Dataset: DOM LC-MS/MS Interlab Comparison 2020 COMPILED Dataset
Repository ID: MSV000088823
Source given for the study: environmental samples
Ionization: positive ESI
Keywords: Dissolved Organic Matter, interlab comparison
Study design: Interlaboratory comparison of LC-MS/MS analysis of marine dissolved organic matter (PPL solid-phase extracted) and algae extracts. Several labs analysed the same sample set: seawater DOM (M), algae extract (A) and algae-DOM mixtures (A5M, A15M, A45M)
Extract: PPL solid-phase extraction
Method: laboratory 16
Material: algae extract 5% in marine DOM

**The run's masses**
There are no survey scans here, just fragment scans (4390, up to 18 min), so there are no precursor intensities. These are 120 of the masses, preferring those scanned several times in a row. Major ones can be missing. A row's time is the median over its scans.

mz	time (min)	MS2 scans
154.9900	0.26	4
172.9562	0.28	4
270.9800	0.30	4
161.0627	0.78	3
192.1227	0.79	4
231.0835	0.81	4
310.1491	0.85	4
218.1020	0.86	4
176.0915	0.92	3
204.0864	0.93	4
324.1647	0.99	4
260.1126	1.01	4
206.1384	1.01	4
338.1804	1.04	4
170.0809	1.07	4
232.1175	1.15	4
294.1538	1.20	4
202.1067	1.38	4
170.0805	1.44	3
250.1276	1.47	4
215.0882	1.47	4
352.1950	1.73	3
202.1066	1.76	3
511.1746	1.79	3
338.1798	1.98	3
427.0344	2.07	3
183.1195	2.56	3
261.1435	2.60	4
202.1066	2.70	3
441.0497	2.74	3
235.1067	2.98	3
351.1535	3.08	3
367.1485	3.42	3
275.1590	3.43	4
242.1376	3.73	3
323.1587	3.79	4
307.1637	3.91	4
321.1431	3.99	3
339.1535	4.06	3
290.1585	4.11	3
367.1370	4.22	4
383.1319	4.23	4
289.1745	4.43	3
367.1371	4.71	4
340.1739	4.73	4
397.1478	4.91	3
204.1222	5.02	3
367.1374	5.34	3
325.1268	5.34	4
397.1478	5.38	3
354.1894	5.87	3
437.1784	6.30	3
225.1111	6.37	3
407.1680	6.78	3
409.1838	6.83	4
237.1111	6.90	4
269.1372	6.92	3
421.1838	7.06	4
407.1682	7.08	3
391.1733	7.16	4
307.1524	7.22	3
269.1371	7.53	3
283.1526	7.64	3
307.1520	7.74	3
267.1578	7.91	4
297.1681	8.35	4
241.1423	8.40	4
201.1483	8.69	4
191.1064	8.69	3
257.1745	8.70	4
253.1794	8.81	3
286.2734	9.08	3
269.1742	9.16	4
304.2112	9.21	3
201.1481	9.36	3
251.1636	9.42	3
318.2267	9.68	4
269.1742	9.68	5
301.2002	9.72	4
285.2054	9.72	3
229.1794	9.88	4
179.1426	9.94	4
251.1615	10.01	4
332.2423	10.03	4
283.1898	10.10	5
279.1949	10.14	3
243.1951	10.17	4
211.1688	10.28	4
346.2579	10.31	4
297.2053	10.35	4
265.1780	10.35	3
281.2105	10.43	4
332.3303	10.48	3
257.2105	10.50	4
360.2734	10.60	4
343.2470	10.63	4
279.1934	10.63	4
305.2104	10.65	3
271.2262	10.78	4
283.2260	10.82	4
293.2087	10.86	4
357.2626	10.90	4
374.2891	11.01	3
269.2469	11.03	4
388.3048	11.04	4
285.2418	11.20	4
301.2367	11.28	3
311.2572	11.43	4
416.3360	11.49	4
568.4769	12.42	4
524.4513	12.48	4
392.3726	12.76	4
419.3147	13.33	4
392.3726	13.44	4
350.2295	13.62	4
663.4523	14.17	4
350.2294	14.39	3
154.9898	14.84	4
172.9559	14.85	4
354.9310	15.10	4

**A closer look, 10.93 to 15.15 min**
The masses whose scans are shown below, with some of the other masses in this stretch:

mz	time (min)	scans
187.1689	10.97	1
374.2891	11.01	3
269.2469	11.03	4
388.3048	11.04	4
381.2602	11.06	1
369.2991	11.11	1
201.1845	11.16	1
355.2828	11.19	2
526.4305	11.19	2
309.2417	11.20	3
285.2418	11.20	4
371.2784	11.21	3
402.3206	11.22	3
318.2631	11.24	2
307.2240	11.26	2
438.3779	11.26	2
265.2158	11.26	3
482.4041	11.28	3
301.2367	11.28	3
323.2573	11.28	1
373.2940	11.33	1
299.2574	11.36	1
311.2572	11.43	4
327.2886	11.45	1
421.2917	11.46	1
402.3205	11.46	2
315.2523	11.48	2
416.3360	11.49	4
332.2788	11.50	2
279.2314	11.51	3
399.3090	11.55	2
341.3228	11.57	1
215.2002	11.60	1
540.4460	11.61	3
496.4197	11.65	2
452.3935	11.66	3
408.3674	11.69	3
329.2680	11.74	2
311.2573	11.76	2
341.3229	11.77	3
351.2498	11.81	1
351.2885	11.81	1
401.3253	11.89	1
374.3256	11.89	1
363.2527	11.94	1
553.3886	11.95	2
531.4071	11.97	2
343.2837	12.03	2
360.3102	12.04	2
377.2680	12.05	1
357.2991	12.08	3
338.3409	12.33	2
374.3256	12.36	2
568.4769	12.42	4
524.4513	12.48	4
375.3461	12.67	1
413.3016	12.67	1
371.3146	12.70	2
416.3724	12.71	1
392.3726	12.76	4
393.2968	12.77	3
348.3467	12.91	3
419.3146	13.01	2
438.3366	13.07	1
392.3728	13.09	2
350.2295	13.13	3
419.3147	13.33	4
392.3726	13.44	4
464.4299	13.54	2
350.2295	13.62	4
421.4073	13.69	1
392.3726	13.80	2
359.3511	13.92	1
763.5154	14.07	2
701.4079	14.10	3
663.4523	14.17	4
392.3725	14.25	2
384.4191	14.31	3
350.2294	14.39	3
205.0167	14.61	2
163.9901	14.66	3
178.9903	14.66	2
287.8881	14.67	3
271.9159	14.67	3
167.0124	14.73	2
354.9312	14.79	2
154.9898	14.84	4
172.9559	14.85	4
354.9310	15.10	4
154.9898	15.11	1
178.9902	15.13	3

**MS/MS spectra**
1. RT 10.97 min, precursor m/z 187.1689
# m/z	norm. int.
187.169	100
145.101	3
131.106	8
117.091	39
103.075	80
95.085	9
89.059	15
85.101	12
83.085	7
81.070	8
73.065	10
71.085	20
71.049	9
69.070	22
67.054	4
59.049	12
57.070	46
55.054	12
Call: C11H23O2+; most likely C11H22O2 as [M+H]+. No structure assigned.
Assigned peaks: 55.054 C4H7+; 57.070 C4H9+; 59.049 C3H7O+; 67.054 C5H7+; 69.070 C5H9+; 71.049 C4H7O+; 71.085 C5H11+; 73.065 C4H9O+; 81.070 C6H9+; 83.085 C6H11+; 85.101 C6H13+; 95.085 C7H11+; 103.075 C5H11O2+; 117.091 C6H13O2+; 131.106 C7H15O2+; 187.169 C11H23O2+ (precursor)
Candidates for C11H22O2 [M+H]+, with the chance of each: 0.16 Methyl decanoate, CCCCCCCCCC(=O)OC; 0.10 Undecanoic acid, CCCCCCCCCCC(=O)O; 0.74 none of these

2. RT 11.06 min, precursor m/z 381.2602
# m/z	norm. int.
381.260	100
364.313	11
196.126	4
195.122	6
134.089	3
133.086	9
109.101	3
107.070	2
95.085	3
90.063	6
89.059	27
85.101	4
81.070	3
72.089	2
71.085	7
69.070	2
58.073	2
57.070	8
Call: C20H38NaO5+; most likely C20H38O5 as [M+Na]+. No structure assigned.
Assigned peaks: 57.070 C4H9+; 69.070 C5H9+; 71.085 C5H11+; 81.070 C6H9+; 85.101 C6H13+; 95.085 C7H11+; 107.070 C4H11O3+; 109.101 C8H13+; 195.122 C8H19O5+; 381.260 C20H38NaO5+ (precursor)

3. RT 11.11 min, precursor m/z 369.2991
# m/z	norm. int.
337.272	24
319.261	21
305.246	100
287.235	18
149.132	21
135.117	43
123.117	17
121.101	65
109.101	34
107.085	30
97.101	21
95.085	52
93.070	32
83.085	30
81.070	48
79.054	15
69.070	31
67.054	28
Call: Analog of MG 18:3; mass difference +16.0313, +CH4. (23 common, 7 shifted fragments) So [M+H]+ of C22H40O4. Treat the relationship as a lead only.
Assigned peaks: 67.054 C5H7+; 69.070 C5H9+; 79.054 C6H7+; 81.070 C6H9+; 83.085 C6H11+; 93.070 C7H9+; 95.085 C7H11+; 97.101 C7H13+; 107.085 C8H11+; 109.101 C8H13+; 121.101 C9H13+; 123.117 C9H15+; 135.117 C10H15+; 149.132 C11H17+

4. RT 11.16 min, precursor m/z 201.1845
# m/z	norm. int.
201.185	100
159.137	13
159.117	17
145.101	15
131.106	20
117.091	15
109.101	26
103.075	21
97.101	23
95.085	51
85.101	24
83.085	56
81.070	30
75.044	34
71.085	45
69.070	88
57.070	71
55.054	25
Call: The ion is C12H25O2+.
Assigned peaks: 55.054 C4H7+; 57.070 C4H9+; 69.070 C5H9+; 71.085 C5H11+; 75.044 C3H7O2+; 81.070 C6H9+; 83.085 C6H11+; 85.101 C6H13+; 95.085 C7H11+; 97.101 C7H13+; 103.075 C5H11O2+; 109.101 C8H13+; 117.091 C6H13O2+; 131.106 C7H15O2+; 159.137 C9H19O2+; 201.185 C12H25O2+ (precursor)

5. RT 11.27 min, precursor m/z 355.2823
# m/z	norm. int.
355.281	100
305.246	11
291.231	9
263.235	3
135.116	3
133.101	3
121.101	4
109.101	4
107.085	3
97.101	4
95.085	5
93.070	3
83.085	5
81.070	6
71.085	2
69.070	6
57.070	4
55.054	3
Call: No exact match. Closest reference: Isorangiformic acid, CCCCCCCCCCCCCCC(C(=O)O)C(CC(=O)O)C(=O)OC ([M+H]+ 387.2741), shifted by -31.9898 (-O2). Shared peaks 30, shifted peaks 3. That gives C21H38O4 ([M+H]+). The formula is firmer than the structure.
Assigned peaks: 55.054 C4H7+; 57.070 C4H9+; 69.070 C5H9+; 71.085 C5H11+; 81.070 C6H9+; 83.085 C6H11+; 93.070 C7H9+; 95.085 C7H11+; 97.101 C7H13+; 107.085 C8H11+; 109.101 C8H13+; 121.101 C9H13+; 133.101 C10H13+; 135.116 C10H15+; 263.235 C18H31O+; 291.231 C19H31O2+; 305.246 C20H33O2+; 355.281 C21H39O4+ (precursor)

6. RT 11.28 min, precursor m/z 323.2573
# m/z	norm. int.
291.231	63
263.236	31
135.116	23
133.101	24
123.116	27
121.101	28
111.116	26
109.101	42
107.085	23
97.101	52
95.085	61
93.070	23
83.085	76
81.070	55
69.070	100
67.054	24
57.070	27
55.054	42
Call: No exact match. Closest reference: FA 18:1;O methyl ester ([M+H-H2O]+ 295.2632), shifted by +27.9949 (+CO). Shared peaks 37, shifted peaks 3. Ion formula C20H35O3+.
Assigned peaks: 55.054 C4H7+; 57.070 C4H9+; 67.054 C5H7+; 69.070 C5H9+; 81.070 C6H9+; 83.085 C6H11+; 93.070 C7H9+; 95.085 C7H11+; 97.101 C7H13+; 107.085 C8H11+; 109.101 C8H13+; 111.116 C8H15+; 121.101 C9H13+; 123.116 C9H15+; 133.101 C10H13+; 135.116 C10H15+; 263.236 C18H31O+; 291.231 C19H31O2+

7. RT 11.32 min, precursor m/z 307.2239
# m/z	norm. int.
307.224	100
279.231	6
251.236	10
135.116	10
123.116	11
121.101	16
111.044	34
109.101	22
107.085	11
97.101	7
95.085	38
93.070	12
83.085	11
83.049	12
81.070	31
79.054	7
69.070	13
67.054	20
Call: The ion is C17H32NaO3+. This ion alone may not settle the call.
Assigned peaks: 67.054 C5H7+; 69.070 C5H9+; 79.054 C6H7+; 81.070 C6H9+; 83.049 C5H7O+; 83.085 C6H11+; 93.070 C7H9+; 95.085 C7H11+; 97.101 C7H13+; 107.085 C8H11+; 109.101 C8H13+; 111.044 C6H7O2+; 121.101 C9H13+; 123.116 C9H15+; 135.116 C10H15+; 307.224 C17H32NaO3+ (precursor)

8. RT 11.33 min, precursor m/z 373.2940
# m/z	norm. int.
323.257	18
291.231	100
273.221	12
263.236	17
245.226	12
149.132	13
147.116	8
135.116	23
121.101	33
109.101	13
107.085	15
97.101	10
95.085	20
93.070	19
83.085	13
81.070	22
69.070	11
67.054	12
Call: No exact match. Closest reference: Nephromopsic acid, CCCCCCCCCCCCCC1OC(=O)C(C)C1C(=O)O ([M+CH3OH+H]+ 359.2792), shifted by +14.0157 (+CH2). (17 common, 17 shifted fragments) Ion C21H41O5+, neutral C20H36O4. The formula is firmer than the structure.
Assigned peaks: 67.054 C5H7+; 69.070 C5H9+; 81.070 C6H9+; 83.085 C6H11+; 93.070 C7H9+; 95.085 C7H11+; 97.101 C7H13+; 107.085 C8H11+; 109.101 C8H13+; 121.101 C9H13+; 135.116 C10H15+; 147.116 C11H15+; 149.132 C11H17+; 245.226 C18H29+; 263.236 C18H31O+; 273.221 C19H29O+; 291.231 C19H31O2+; 323.257 C20H35O3+

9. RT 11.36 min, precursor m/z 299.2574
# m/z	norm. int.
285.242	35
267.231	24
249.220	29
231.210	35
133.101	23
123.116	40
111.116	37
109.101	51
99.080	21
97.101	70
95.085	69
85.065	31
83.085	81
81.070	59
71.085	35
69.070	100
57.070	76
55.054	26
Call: C18H35O3+; most likely C18H34O3 as [M+H]+. No structure assigned. Likely class: Fatty Acyls.
Assigned peaks: 55.054 C4H7+; 57.070 C4H9+; 69.070 C5H9+; 71.085 C5H11+; 81.070 C6H9+; 83.085 C6H11+; 85.065 C5H9O+; 95.085 C7H11+; 97.101 C7H13+; 99.080 C6H11O+; 109.101 C8H13+; 111.116 C8H15+; 123.116 C9H15+; 133.101 C10H13+; 231.210 C17H27+; 249.220 C17H29O+; 267.231 C17H31O2+; 285.242 C17H33O3+

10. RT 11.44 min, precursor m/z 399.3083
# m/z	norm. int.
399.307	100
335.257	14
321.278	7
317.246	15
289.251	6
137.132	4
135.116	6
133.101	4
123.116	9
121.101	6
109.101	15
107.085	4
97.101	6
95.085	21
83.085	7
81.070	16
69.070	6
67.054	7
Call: C23H43O5+; most likely C23H42O5 as [M+H]+. No structure assigned.
Assigned peaks: 67.054 C5H7+; 69.070 C5H9+; 81.070 C6H9+; 83.085 C6H11+; 95.085 C7H11+; 97.101 C7H13+; 107.085 C8H11+; 109.101 C8H13+; 121.101 C9H13+; 123.116 C9H15+; 133.101 C10H13+; 135.116 C10H15+; 137.132 C10H17+; 289.251 C20H33O+; 317.246 C21H33O2+; 321.278 C21H37O2+; 335.257 C21H35O3+; 399.307 C23H43O5+ (precursor)

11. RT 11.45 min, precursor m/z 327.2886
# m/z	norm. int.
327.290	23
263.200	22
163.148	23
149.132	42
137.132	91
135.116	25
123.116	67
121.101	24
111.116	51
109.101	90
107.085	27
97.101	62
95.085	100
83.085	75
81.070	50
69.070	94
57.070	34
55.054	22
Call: The ion is C20H39O3+.
Assigned peaks: 55.054 C4H7+; 57.070 C4H9+; 69.070 C5H9+; 81.070 C6H9+; 83.085 C6H11+; 95.085 C7H11+; 97.101 C7H13+; 107.085 C8H11+; 109.101 C8H13+; 111.116 C8H15+; 121.101 C9H13+; 123.116 C9H15+; 135.116 C10H15+; 137.132 C10H17+; 149.132 C11H17+; 163.148 C12H19+; 327.290 C20H39O3+ (precursor)

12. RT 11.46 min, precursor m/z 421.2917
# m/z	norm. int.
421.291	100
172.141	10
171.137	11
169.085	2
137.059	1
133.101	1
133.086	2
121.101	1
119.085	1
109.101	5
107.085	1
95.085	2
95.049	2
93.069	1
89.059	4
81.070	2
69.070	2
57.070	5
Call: Best ion formula, uncertain: C23H42NaO5+.
Assigned peaks: 57.070 C4H9+; 69.070 C5H9+; 81.070 C6H9+; 93.069 C7H9+; 95.049 C6H7O+; 95.085 C7H11+; 107.085 C8H11+; 109.101 C8H13+; 119.085 C9H11+; 121.101 C9H13+; 133.101 C10H13+; 137.059 C8H9O2+; 169.085 C9H13O3+; 171.137 C10H19O2+; 421.291 C23H42NaO5+ (precursor)

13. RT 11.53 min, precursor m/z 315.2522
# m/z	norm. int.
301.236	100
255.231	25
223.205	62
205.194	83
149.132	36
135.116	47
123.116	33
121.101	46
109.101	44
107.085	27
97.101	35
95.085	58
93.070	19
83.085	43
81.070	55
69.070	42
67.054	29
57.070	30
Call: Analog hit: MG 18:1 | [M+H]+ | delta -42.0470 | -C3H6. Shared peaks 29, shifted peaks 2. Ion C18H35O4+, neutral C18H34O4. Reads as C3H6 fewer (shorter chain). The scaffold is a hypothesis.
Assigned peaks: 57.070 C4H9+; 67.054 C5H7+; 69.070 C5H9+; 81.070 C6H9+; 83.085 C6H11+; 93.070 C7H9+; 95.085 C7H11+; 97.101 C7H13+; 107.085 C8H11+; 109.101 C8H13+; 121.101 C9H13+; 123.116 C9H15+; 135.116 C10H15+; 149.132 C11H17+; 205.194 C15H25+; 223.205 C15H27O+

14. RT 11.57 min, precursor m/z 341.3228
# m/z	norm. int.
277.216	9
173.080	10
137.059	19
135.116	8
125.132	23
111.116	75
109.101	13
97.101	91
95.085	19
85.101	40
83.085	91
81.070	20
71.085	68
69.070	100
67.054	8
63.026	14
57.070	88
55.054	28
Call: Best ion formula, uncertain: C22H45S+.
Assigned peaks: 55.054 C4H7+; 57.070 C4H9+; 63.026 C2H7S+; 67.054 C5H7+; 69.070 C5H9+; 71.085 C5H11+; 81.070 C6H9+; 83.085 C6H11+; 85.101 C6H13+; 95.085 C7H11+; 97.101 C7H13+; 109.101 C8H13+; 111.116 C8H15+; 125.132 C9H17+
Candidates, with the chance of each: 0.11 1-ethylsulfanyl-3,7,11,15-tetramethylhexadec-2-ene, CCSCC=C(C)CCCC(C)CCCC(C)CCCC(C)C as [M+H]+; 0.07 CC(=CC[S+](C)C)CCCC(C)CCCC(C)CCCC(C)C as [M]+; 0.82 none of these

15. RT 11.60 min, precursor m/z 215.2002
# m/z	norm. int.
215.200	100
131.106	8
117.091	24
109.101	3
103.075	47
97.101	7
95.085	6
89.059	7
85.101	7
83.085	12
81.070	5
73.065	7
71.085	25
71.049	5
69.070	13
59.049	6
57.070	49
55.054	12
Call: C13H27O2+; most likely C13H26O2 as [M+H]+. No structure assigned.
Assigned peaks: 55.054 C4H7+; 57.070 C4H9+; 59.049 C3H7O+; 69.070 C5H9+; 71.049 C4H7O+; 71.085 C5H11+; 73.065 C4H9O+; 81.070 C6H9+; 83.085 C6H11+; 85.101 C6H13+; 95.085 C7H11+; 97.101 C7H13+; 103.075 C5H11O2+; 109.101 C8H13+; 117.091 C6H13O2+; 131.106 C7H15O2+; 215.200 C13H27O2+ (precursor)
Candidates for C13H26O2 [M+H]+, with the chance of each: 0.36 Methyl laurate, CCCCCCCCCCCC(=O)OC; 0.64 none of these

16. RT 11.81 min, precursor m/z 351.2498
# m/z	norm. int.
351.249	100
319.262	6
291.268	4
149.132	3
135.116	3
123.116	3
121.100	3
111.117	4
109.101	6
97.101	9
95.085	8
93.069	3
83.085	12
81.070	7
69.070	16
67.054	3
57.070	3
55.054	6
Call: A weak lead: MG 16:1, C19H36O4, [M+Na]+.
Assigned peaks: 55.054 C4H7+; 57.070 C4H9+; 67.054 C5H7+; 69.070 C5H9+; 81.070 C6H9+; 83.085 C6H11+; 93.069 C7H9+; 95.085 C7H11+; 97.101 C7H13+; 109.101 C8H13+; 111.117 C8H15+; 121.100 C9H13+; 123.116 C9H15+; 135.116 C10H15+; 149.132 C11H17+; 351.249 C19H36NaO4+ (precursor)

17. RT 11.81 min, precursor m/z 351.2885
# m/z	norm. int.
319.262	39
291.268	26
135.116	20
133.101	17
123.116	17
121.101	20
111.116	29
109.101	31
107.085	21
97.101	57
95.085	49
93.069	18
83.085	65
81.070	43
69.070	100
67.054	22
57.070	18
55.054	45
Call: The ion is C22H39O3+.
Assigned peaks: 55.054 C4H7+; 57.070 C4H9+; 67.054 C5H7+; 69.070 C5H9+; 81.070 C6H9+; 83.085 C6H11+; 93.069 C7H9+; 95.085 C7H11+; 97.101 C7H13+; 107.085 C8H11+; 109.101 C8H13+; 111.116 C8H15+; 121.101 C9H13+; 123.116 C9H15+; 133.101 C10H13+; 135.116 C10H15+; 291.268 C20H35O+; 319.262 C21H35O2+

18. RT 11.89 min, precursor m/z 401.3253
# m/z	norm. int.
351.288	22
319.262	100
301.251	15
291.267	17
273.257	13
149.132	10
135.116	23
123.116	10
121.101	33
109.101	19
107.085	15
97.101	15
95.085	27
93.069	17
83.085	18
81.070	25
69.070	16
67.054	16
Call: C23H45O5+; most likely C23H44O5 as [M+H]+. No structure assigned.
Assigned peaks: 67.054 C5H7+; 69.070 C5H9+; 81.070 C6H9+; 83.085 C6H11+; 93.069 C7H9+; 95.085 C7H11+; 97.101 C7H13+; 107.085 C8H11+; 109.101 C8H13+; 121.101 C9H13+; 123.116 C9H15+; 135.116 C10H15+; 149.132 C11H17+; 273.257 C20H33+; 291.267 C20H35O+; 301.251 C21H33O+; 319.262 C21H35O2+; 351.288 C22H39O3+

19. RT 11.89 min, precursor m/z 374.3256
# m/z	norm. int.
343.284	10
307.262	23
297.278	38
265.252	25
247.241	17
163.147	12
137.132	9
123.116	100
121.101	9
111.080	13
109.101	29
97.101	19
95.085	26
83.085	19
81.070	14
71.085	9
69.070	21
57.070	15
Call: C21H44NO4+; most likely C21H40O4 as [M+NH4]+. No structure assigned.
Assigned peaks: 57.070 C4H9+; 69.070 C5H9+; 71.085 C5H11+; 81.070 C6H9+; 83.085 C6H11+; 95.085 C7H11+; 97.101 C7H13+; 109.101 C8H13+; 111.080 C7H11O+; 121.101 C9H13+; 123.116 C9H15+; 137.132 C10H17+; 163.147 C12H19+; 247.241 C18H31+; 265.252 C18H33O+; 297.278 C19H37O2+; 307.262 C20H35O2+; 343.284 C20H39O4+

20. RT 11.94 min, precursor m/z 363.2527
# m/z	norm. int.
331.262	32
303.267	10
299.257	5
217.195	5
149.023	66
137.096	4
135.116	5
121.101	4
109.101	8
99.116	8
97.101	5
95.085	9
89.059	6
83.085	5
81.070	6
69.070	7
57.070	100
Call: The ion is C22H35O4+.
Assigned peaks: 57.070 C4H9+; 69.070 C5H9+; 81.070 C6H9+; 83.085 C6H11+; 95.085 C7H11+; 97.101 C7H13+; 99.116 C7H15+; 109.101 C8H13+; 121.101 C9H13+; 135.116 C10H15+; 137.096 C9H13O+; 149.023 C8H5O3+; 217.195 C16H25+
Candidates for C22H34O4 [M+H]+, with the chance of each: 0.09 Diisoheptyl phthalate, CC(C)CCCCOC(=O)c1ccccc1C(=O)OCCCCC(C)C; 0.03 Diheptyl phthalate, CCCCCCCOC(=O)c1ccccc1C(=O)OCCCCCCC; 0.88 none of these

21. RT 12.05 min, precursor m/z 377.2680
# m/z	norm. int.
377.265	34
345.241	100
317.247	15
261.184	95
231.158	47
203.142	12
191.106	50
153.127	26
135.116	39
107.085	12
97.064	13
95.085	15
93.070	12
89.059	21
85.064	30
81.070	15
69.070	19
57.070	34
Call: The ion is C23H37O4+.
Assigned peaks: 57.070 C4H9+; 69.070 C5H9+; 81.070 C6H9+; 85.064 C5H9O+; 93.070 C7H9+; 95.085 C7H11+; 97.064 C6H9O+; 107.085 C8H11+; 135.116 C10H15+; 153.127 C10H17O+; 191.106 C12H15O2+; 203.142 C14H19O+; 231.158 C12H23O4+; 261.184 C17H25O2+; 317.247 C21H33O2+; 345.241 C22H33O3+; 377.265 C23H37O4+ (precursor)

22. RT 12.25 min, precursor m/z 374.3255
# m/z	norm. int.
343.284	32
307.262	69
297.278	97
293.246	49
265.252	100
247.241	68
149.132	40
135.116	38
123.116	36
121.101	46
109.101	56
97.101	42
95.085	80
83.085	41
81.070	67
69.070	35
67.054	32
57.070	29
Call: The ion is C21H44NO4+.
Assigned peaks: 57.070 C4H9+; 67.054 C5H7+; 69.070 C5H9+; 81.070 C6H9+; 83.085 C6H11+; 95.085 C7H11+; 97.101 C7H13+; 109.101 C8H13+; 121.101 C9H13+; 123.116 C9H15+; 135.116 C10H15+; 149.132 C11H17+; 247.241 C18H31+; 265.252 C18H33O+; 293.246 C19H33O2+; 297.278 C19H37O2+; 307.262 C20H35O2+; 343.284 C20H39O4+

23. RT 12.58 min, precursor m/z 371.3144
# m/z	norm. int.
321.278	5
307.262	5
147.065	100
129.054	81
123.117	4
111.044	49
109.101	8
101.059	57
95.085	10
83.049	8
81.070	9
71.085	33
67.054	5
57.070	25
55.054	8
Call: Formula C22H42O4, ion [M+H]+. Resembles Di(2-ethylhexyl) adipate (CCCCC(CC)COC(=O)CCCCC(=O)OCC(CC)CCCC) but not peak for peak; possibly an isomer.
Assigned peaks: 55.054 C4H7+; 57.070 C4H9+; 71.085 C5H11+; 83.049 C5H7O+; 101.059 C5H9O2+; 111.044 C6H7O2+; 129.054 C6H9O3+; 147.065 C6H11O4+

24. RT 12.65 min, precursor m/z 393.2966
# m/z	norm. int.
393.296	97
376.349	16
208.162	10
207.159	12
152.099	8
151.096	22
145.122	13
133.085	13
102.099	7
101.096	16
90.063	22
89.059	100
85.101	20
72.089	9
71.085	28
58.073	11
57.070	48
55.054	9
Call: Elutes with scan 23, and the two masses fit one molecule, C22H42O4, as [M+H]+ there and [M+Na]+ here. [M+Na]+ of C22H42O4, probably Di(2-ethylhexyl) adipate, CCCCC(CC)COC(=O)CCCCC(=O)OCC(CC)CCCC. This ion alone may not settle the call.
Assigned peaks: 55.054 C4H7+; 57.070 C4H9+; 71.085 C5H11+; 85.101 C6H13+; 101.096 C6H13O+; 145.122 C8H17O2+; 151.096 C6H15O4+; 207.159 C10H23O4+; 393.296 C22H42NaO4+ (precursor)

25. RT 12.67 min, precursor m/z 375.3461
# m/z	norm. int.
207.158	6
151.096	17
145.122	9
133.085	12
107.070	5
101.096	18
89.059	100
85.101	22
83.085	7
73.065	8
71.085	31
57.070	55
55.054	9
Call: [M+H]+ of C22H46O4; a weak lead is 1-[2-[2-(2-butoxyethoxy)ethoxy]ethoxy]dodecane, CCCCCCCCCCCCOCCOCCOCCOCCCC or something close to it.
Assigned peaks: 55.054 C4H7+; 57.070 C4H9+; 71.085 C5H11+; 73.065 C4H9O+; 83.085 C6H11+; 85.101 C6H13+; 101.096 C6H13O+; 107.070 C4H11O3+; 145.122 C8H17O2+; 151.096 C6H15O4+; 207.158 C10H23O4+

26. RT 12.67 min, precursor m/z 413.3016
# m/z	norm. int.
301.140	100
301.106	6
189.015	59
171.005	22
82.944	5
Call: Appears at about the same time as scan 25, and the two masses fit one molecule, C22H46O4, as [M+H]+ there and [M+K]+ here. That would make the ion C22H46KO4+.

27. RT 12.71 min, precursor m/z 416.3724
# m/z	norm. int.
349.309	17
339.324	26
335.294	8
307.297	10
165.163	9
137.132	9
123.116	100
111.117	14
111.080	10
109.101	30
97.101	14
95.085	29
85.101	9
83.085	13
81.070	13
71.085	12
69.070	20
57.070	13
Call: C24H50NO4+; most likely C24H46O4 as [M+NH4]+. No structure assigned.
Assigned peaks: 57.070 C4H9+; 69.070 C5H9+; 71.085 C5H11+; 81.070 C6H9+; 83.085 C6H11+; 85.101 C6H13+; 95.085 C7H11+; 97.101 C7H13+; 109.101 C8H13+; 111.080 C7H11O+; 111.117 C8H15+; 123.116 C9H15+; 137.132 C10H17+; 165.163 C12H21+; 335.294 C22H39O2+; 339.324 C22H43O2+; 349.309 C23H41O2+

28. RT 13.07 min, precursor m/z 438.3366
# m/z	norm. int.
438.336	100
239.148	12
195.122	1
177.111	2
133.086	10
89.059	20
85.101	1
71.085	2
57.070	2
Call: Low-mass fragments fit 133.086 C6H13O3+, 89.059 C4H9O2+, 85.101 C6H13+, 71.085 C5H11+, 57.070 C4H9+. Commonly read as 133.086 (polyethylene glycol unit), 89.059 (polyethylene glycol unit), though other structures fit. Formula: undetermined. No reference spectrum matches.

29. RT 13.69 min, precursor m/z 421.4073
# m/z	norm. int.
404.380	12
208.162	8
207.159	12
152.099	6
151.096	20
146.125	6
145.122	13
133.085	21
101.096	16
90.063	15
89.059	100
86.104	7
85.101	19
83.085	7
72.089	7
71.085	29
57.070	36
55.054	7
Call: Neutral losses: NH3 to 404.380. Low-mass fragments fit 145.122 C8H17O2+, 133.085 C6H13O3+, 101.096 C6H13O+, 89.059 C4H9O2+, 85.101 C6H13+, 83.085 C6H11+, 71.085 C5H11+, 57.070 C4H9+, 55.054 C4H7+. Commonly read as 133.085 (polyethylene glycol unit), 89.059 (polyethylene glycol unit), though other structures fit. Formula: undetermined. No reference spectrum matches.

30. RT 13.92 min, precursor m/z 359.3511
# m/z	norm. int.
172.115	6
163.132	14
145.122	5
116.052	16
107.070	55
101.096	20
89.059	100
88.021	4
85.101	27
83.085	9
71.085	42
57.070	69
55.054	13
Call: The ion is C22H47O3+. Likely class: Organooxygen compounds.
Assigned peaks: 55.054 C4H7+; 57.070 C4H9+; 71.085 C5H11+; 83.085 C6H11+; 85.101 C6H13+; 101.096 C6H13O+; 107.070 C4H11O3+; 145.122 C8H17O2+; 163.132 C8H19O3+

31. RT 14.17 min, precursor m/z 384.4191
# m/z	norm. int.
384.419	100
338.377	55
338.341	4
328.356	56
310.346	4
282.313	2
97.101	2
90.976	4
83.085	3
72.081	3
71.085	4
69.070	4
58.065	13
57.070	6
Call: Neutral losses: C2H6O to 338.377, C4H8 to 328.356. Tentative formulas, best first: C25H54NO+ 0.82. The first would be C25H53NO as [M+H]+. Assuming C25H54NO+: fragments: 338.377 C23H48N+, 328.356 C21H46NO+, 310.346 C21H44N+, 97.101 C7H13+, 83.085 C6H11+, 72.081 C4H10N+, 71.085 C5H11+, 69.070 C5H9+, 58.065 C3H8N+, 57.070 C4H9+. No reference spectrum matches.

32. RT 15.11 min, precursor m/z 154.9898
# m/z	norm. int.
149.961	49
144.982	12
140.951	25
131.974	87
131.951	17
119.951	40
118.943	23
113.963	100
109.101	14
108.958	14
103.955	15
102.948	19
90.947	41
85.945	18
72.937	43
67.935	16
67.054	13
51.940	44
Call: Reads as inorganic or metal-containing ion.

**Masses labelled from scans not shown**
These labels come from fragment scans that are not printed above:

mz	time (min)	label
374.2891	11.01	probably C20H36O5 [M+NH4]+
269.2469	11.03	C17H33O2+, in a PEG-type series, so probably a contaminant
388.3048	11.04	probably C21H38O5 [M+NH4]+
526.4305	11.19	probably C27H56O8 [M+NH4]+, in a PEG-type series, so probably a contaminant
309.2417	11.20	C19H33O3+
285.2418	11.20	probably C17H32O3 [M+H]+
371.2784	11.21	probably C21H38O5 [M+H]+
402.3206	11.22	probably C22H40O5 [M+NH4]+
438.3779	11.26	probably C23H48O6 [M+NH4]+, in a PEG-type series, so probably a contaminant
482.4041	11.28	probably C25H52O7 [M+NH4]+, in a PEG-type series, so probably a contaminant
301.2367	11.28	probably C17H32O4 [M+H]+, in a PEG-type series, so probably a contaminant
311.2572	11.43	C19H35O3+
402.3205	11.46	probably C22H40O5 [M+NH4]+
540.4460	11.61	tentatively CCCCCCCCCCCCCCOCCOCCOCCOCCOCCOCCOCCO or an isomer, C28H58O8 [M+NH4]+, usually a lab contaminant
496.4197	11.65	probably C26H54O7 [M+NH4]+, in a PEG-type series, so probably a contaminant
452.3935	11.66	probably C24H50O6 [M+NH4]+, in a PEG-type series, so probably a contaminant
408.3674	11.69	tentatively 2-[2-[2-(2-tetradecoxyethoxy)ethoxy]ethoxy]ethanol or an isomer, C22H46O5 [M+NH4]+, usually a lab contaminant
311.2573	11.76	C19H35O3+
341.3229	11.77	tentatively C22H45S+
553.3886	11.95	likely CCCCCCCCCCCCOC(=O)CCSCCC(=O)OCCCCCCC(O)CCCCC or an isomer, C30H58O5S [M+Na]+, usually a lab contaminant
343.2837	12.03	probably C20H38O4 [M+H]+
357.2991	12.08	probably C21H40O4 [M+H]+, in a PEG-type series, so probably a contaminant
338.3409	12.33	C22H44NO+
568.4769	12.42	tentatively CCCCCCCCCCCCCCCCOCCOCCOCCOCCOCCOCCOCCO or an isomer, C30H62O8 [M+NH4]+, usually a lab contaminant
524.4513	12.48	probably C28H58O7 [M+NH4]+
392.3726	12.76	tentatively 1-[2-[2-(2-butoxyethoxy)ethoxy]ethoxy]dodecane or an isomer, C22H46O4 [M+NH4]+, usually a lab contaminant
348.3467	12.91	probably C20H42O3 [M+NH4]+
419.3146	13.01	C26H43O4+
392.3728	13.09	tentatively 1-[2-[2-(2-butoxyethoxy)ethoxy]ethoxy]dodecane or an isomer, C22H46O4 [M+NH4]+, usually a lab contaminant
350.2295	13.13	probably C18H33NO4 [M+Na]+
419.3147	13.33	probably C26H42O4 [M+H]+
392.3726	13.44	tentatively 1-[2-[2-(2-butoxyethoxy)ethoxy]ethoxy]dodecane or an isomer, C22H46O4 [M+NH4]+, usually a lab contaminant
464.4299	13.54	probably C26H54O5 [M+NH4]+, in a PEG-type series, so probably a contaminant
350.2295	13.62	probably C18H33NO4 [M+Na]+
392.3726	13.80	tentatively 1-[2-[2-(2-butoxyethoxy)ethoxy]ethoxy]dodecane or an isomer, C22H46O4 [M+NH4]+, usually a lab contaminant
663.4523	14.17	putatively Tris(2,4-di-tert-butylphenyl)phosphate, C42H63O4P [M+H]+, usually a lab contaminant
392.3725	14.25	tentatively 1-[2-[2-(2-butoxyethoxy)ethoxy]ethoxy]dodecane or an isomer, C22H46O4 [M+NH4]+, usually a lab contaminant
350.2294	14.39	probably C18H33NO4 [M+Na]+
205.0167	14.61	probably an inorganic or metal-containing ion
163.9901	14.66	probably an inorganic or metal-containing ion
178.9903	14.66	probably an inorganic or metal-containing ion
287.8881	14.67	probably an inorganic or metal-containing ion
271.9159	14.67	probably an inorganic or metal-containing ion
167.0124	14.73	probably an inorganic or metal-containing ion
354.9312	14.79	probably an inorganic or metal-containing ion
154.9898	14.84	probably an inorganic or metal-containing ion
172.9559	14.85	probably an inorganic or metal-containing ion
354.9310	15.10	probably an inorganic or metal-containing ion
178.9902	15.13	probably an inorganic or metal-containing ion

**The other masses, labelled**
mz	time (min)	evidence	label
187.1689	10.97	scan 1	probably C11H22O2 [M+H]+
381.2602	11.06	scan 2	probably C20H38O5 [M+Na]+
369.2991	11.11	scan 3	probably C22H40O4 [M+H]+
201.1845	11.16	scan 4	C12H25O2+
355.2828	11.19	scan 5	probably C21H38O4 [M+H]+
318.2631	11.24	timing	probably [M+NH4]+ of the molecule that gives 301.2367 (C17H32O4), in a PEG-type series, so probably a contaminant
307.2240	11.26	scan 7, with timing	probably [M+Na]+ of the molecule that gives 285.2418 (C17H32O3)
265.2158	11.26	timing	probably [M+H-2H2O]+ of the molecule that gives 301.2367 (C17H32O4), in a PEG-type series, so probably a contaminant
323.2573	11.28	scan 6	C20H35O3+
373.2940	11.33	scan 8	probably C20H36O4 [M+CH3OH+H]+
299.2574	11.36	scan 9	probably C18H34O3 [M+H]+
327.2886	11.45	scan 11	C20H39O3+
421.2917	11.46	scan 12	tentatively C23H42NaO5+
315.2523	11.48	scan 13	probably C18H34O4 [M+H]+
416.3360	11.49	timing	probably [M+NH4]+ of the molecule that gives 399.3090 (C23H42O5)
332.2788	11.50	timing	probably [M+NH4]+ of the molecule that gives 315.2523 (C18H34O4)
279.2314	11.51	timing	probably [M+H-2H2O]+ of the molecule that gives 315.2523 (C18H34O4)
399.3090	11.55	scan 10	probably C23H42O5 [M+H]+
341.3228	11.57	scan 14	tentatively C22H45S+
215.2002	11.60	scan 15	probably C13H26O2 [M+H]+
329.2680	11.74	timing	probably [M+H]+ of the molecule that gives 351.2498 (tentatively MG 16:1)
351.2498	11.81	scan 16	tentatively MG 16:1, C19H36O4 [M+Na]+
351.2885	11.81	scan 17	C22H39O3+
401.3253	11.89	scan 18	probably C23H44O5 [M+H]+, in a PEG-type series, so probably a contaminant
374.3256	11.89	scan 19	probably C21H40O4 [M+NH4]+
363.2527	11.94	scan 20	C22H35O4+
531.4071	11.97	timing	probably [M+H]+ of the molecule that gives 553.3886 (likely CCCCCCCCCCCCOC(=O)CCSCCC(=O)OCCCCCCC(O)CCCCC or an isomer), usually a lab contaminant
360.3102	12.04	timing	probably [M+NH4]+ of the molecule that gives 343.2837 (C20H38O4)
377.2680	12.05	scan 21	C23H37O4+
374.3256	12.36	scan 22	C21H44NO4+
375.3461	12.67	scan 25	tentatively 1-[2-[2-(2-butoxyethoxy)ethoxy]ethoxy]dodecane or an isomer, C22H46O4 [M+H]+, usually a lab contaminant
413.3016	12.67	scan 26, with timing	probably [M+K]+ of the molecule that gives 375.3461 (C22H46O4), usually a lab contaminant
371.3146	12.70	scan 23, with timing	probably [M+H]+ of the molecule that gives 393.2968 (likely Di(2-ethylhexyl) adipate), usually a lab contaminant
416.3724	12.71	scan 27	probably C24H46O4 [M+NH4]+
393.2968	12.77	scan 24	likely Di(2-ethylhexyl) adipate, C22H42O4 [M+Na]+, usually a lab contaminant
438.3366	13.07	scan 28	not assigned
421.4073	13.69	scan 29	not assigned
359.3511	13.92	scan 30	C22H47O3+
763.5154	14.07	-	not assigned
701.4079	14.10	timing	probably [M+K]+ of the molecule that gives 663.4523 (putatively Tris(2,4-di-tert-butylphenyl)phosphate), usually a lab contaminant
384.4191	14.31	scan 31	not assigned
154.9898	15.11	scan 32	probably an inorganic or metal-containing ion

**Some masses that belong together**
- At 11.20 min, 2 masses probably come from one molecule, C17H32O3: 285.2418 [M+H]+ and 307.2240 [M+Na]+.
- At 11.28 min, 3 masses probably come from one molecule, C17H32O4, in a PEG-type series, so probably a contaminant: 301.2367 [M+H]+, 318.2631 [M+NH4]+ and 265.2158 [M+H-2H2O]+.
- At 11.48 min, 3 masses probably come from one molecule, C18H34O4: 315.2523 [M+H]+, 332.2788 [M+NH4]+ and 279.2314 [M+H-2H2O]+.
- At 11.55 min, 2 masses probably come from one molecule, C23H42O5: 399.3090 [M+H]+ and 416.3360 [M+NH4]+.
- At 11.81 min, 2 masses probably come from one molecule, tentatively MG 16:1 (C19H36O4): 351.2498 [M+Na]+ and 329.2680 [M+H]+.
- At 11.95 min, 2 masses probably come from one molecule, likely CCCCCCCCCCCCOC(=O)CCSCCC(=O)OCCCCCCC(O)CCCCC or an isomer (C30H58O5S), usually a lab contaminant: 553.3886 [M+Na]+ and 531.4071 [M+H]+.
- At 12.03 min, 2 masses probably come from one molecule, C20H38O4: 343.2837 [M+H]+ and 360.3102 [M+NH4]+.
- At 12.67 min, 2 masses probably come from one molecule, tentatively 1-[2-[2-(2-butoxyethoxy)ethoxy]ethoxy]dodecane or an isomer (C22H46O4), usually a lab contaminant: 375.3461 [M+H]+ and 413.3016 [M+K]+.
- At 12.77 min, 2 masses probably come from one molecule, likely Di(2-ethylhexyl) adipate (C22H42O4), usually a lab contaminant: 393.2968 [M+Na]+ and 371.3146 [M+H]+.
- At 14.17 min, 2 masses probably come from one molecule, putatively Tris(2,4-di-tert-butylphenyl)phosphate (C42H63O4P), usually a lab contaminant: 663.4523 [M+H]+ and 701.4079 [M+K]+.